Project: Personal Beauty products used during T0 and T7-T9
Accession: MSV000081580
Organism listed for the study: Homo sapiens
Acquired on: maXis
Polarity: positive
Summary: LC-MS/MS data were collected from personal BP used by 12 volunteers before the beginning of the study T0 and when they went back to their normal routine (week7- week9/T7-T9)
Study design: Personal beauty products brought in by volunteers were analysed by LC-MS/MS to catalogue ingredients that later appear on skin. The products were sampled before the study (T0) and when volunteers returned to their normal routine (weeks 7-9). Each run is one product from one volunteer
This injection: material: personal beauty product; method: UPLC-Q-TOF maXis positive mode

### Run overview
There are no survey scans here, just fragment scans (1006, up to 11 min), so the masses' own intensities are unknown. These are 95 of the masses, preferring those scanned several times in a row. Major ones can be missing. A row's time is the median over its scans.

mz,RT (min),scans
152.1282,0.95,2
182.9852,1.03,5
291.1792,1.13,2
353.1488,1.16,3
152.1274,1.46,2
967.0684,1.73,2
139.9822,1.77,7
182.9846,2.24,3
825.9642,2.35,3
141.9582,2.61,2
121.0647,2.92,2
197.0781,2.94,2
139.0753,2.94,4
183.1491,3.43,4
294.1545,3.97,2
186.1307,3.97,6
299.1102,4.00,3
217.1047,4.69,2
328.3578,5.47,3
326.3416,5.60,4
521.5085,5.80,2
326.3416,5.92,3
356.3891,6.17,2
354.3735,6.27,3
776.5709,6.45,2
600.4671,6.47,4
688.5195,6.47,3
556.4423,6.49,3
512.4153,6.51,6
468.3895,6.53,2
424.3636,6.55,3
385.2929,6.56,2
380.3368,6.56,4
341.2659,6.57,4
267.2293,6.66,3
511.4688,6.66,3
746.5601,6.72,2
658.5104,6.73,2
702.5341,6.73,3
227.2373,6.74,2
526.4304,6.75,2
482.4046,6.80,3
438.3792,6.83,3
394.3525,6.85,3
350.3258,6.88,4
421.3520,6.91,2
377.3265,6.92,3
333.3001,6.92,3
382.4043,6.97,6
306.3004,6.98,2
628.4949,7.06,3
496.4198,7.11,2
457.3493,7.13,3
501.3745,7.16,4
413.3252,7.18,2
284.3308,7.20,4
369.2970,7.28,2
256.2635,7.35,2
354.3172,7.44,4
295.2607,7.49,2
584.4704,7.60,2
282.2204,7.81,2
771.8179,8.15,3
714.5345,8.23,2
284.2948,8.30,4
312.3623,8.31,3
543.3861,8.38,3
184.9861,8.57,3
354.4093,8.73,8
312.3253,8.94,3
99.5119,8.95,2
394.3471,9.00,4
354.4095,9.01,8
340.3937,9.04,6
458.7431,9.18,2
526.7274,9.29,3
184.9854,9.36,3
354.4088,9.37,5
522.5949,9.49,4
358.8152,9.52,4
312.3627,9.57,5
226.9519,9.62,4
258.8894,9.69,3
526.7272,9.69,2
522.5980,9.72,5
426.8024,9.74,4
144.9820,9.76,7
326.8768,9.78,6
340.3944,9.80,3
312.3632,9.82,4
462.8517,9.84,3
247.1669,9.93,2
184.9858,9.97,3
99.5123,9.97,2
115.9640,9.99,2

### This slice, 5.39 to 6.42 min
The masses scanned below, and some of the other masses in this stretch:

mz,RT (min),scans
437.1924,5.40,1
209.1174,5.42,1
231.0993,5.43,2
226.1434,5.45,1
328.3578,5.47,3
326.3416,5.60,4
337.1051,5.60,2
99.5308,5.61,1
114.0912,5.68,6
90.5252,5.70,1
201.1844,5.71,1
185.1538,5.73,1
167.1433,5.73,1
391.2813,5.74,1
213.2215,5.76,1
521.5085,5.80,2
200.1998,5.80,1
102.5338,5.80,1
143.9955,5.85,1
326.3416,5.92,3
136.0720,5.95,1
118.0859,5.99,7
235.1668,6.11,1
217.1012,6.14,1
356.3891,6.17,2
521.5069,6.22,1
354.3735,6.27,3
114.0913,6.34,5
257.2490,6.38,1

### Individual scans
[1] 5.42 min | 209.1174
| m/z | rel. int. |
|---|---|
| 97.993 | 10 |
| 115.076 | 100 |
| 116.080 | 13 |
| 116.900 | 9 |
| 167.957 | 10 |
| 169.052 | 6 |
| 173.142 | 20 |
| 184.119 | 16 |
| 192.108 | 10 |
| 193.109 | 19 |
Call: C12H17O3+; most likely C12H16O3 as [M+H]+. No structure assigned. Confidence 0.91.
Fragment ions:
  115.076 C6H11O2+ (loss of C6H6O)
Structure candidates for C12H16O3 [M+H]+, most likely first:
  2-Phenoxyethyl isobutyrate, CC(C)C(=O)OCCOc1ccccc1 41%
  something else 59%

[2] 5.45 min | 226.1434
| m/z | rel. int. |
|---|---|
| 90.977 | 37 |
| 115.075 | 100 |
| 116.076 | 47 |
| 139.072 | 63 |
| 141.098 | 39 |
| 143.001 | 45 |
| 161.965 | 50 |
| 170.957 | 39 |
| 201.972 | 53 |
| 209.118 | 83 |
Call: Comes out with scan 1, and the two masses fit one molecule, C12H16O3, as [M+H]+ there and [M+NH4]+ here. So this ion is probably C12H20NO3+.

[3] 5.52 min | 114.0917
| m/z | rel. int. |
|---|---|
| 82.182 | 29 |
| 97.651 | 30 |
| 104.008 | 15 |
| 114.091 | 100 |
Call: Ion formula probably C6H12NO+. This scan alone may not settle the call.

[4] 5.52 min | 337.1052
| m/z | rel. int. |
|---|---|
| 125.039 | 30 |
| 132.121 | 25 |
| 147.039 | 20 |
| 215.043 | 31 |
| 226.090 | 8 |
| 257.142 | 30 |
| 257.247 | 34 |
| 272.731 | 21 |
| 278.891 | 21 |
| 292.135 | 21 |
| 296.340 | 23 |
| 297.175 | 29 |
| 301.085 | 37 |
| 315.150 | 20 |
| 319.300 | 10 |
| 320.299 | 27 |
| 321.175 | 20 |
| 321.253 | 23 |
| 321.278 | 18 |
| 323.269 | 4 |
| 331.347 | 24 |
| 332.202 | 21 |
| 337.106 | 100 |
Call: Ion formula probably C18H18NaO5+. Another ion of the same compound would help confirm this. Much of the strong signal is not assigned to this ion.

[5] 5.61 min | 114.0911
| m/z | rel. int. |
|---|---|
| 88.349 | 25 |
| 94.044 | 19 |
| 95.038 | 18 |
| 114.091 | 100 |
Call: The ion is C6H12NO+. This scan alone may not settle the call.

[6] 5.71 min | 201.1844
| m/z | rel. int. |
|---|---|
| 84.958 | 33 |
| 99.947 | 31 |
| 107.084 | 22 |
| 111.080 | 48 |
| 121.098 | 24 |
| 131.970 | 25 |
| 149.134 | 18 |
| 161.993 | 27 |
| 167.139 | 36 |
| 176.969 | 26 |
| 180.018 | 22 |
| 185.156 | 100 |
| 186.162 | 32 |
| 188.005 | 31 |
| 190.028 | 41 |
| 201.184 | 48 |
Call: Ion formula probably C12H25O2+. This scan alone may not settle the call. Much of the strong signal is not assigned to this ion.

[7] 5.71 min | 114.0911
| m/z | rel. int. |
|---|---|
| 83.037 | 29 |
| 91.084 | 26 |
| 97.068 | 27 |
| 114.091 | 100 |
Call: The ion is C6H12NO+.

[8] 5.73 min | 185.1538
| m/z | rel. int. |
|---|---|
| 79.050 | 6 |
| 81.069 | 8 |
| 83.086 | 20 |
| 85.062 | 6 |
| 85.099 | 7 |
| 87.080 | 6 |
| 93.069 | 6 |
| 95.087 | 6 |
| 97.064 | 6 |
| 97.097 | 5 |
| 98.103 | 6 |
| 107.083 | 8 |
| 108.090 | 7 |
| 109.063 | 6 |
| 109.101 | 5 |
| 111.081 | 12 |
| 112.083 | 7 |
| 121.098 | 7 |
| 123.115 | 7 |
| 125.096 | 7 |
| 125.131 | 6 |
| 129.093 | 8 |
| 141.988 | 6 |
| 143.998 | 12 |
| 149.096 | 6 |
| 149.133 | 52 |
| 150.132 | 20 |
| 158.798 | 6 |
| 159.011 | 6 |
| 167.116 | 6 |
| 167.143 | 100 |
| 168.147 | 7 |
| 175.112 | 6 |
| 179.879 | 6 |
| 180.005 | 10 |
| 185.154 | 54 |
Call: The ion is C11H21O2+. Confidence 1.00. Likely class: Lactones.
Fragment ions:
  185.154 precursor
  167.143 C11H19O+ (loss of H2O)
  149.133 C11H17+ (loss of 2 H2O)
  125.131 C9H17+ (loss of C2H4O2)
  125.096 C8H13O+ (loss of C3H8O)
  111.081 C7H11O+ (loss of C4H10O)
  109.101 C8H13+ (loss of C3H8O2)
  97.064 C6H9O+ (loss of C5H12O)
  93.069 C7H9+
  87.080 C5H11O+ (loss of C6H10O)
  83.086 C6H11+
  81.069 C6H9+
Structure candidates for C11H20O2 [M+H]+, most likely first:
  delta-Undecalactone, CCCCCCC1CCCC(=O)O1 16%
  CCCCCCC1(C)CCC(=O)O1 7%
  gamma-Undecalactone, CCCCCCCC1CCC(=O)O1 6%
  9-Methyldecano-4-lactone, CC(C)CCCCC1CCC(=O)O1 4%
  7-pentyloxepan-2-one, CCCCCC1CCCCC(=O)O1 4%
  something else 63%

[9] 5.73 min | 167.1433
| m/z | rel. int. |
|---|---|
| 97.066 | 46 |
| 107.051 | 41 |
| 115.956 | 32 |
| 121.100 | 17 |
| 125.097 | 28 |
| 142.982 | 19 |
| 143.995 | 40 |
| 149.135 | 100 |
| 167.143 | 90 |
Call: C11H19O+; most likely C11H18O as [M+H]+. No structure assigned.

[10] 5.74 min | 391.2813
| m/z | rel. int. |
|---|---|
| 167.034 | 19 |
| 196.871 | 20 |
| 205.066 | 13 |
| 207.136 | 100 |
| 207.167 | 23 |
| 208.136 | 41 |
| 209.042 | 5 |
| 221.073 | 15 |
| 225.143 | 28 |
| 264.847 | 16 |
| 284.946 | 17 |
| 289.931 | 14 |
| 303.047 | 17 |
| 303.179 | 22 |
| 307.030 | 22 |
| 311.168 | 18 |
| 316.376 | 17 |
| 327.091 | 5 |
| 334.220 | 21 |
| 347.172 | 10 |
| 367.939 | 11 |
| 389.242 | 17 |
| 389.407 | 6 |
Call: The ion is C22H40NaO4+. Another ion of the same compound would help confirm this. Much of the strong signal is not assigned to this ion.

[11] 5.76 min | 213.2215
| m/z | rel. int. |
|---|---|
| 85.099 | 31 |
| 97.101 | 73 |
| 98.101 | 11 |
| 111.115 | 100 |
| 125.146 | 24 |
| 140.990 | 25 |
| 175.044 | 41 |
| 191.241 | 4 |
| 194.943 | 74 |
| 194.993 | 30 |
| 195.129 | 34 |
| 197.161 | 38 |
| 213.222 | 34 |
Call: Ion formula probably C14H29O+.

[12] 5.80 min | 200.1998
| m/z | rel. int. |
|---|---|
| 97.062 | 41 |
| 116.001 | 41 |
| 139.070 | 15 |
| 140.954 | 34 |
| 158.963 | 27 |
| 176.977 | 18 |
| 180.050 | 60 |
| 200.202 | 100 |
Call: Ion formula probably C12H26NO+. This scan alone may not settle the call. Much of the strong signal is not assigned to this ion.

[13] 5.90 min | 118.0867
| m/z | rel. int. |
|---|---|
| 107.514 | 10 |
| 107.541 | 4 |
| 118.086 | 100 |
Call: The ion is C5H12NO2+. This scan alone may not settle the call.

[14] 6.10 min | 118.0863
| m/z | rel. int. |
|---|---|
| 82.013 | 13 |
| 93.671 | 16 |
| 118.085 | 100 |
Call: Ion formula probably C5H12NO2+. This scan alone may not settle the call.

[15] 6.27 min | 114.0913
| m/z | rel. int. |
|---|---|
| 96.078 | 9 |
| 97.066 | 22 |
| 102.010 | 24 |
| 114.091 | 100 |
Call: The ion is C6H12NO+.

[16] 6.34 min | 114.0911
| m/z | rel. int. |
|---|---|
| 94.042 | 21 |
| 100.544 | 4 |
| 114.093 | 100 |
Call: Ion formula probably C6H12NO+. This scan alone may not settle the call.

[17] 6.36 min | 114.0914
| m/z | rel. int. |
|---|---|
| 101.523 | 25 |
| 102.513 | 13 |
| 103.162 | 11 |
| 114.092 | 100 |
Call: Ion formula probably C6H12NO+. This scan alone may not settle the call.

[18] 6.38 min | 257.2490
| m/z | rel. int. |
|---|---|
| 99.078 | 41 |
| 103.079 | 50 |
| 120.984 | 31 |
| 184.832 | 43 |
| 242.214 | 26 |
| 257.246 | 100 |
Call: Ion formula probably C16H33O2+. This scan alone may not settle the call.

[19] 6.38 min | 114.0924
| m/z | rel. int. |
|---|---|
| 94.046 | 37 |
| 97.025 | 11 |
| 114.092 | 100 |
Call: Ion formula probably C6H12NO+. This scan alone may not settle the call.

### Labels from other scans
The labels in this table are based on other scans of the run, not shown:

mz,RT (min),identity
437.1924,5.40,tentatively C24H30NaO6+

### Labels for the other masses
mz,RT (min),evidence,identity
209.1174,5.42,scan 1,probably C12H16O3 [M+H]+
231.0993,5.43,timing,probably [M+Na]+ of the molecule that gives 209.1174 (C12H16O3)
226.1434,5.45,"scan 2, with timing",probably [M+NH4]+ of the molecule that gives 209.1174 (C12H16O3)
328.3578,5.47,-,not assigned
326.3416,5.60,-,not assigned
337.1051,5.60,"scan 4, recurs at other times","tentatively C18H18NaO5+ (the spectrum may be mixed) (perhaps background, or a peak's tail)"
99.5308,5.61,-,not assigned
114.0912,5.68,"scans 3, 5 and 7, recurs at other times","tentatively C6H12NO+ (perhaps background, or a peak's tail)"
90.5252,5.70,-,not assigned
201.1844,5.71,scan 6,tentatively C12H25O2+ (the spectrum may be mixed)
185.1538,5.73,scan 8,C11H21O2+
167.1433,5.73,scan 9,probably C11H18O [M+H]+
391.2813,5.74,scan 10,probably C22H40NaO4+ (the spectrum may be mixed)
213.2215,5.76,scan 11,tentatively C14H29O+
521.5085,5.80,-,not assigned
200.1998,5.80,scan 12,tentatively C12H26NO+ (the spectrum may be mixed)
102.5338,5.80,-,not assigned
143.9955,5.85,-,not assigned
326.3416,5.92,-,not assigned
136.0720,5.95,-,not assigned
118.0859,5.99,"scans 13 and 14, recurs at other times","probably C5H12NO2+ (perhaps background, or a peak's tail)"
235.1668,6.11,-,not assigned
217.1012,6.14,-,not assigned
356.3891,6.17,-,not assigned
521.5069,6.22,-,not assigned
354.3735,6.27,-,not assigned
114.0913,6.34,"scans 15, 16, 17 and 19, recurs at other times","probably C6H12NO+ (perhaps background, or a peak's tail)"
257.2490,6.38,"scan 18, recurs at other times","tentatively C16H33O2+ (perhaps background, or a peak's tail)"

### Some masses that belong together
- At 5.42 min, 3 masses probably come from one molecule, C12H16O3: 209.1174 [M+H]+, 231.0993 [M+Na]+ and 226.1434 [M+NH4]+.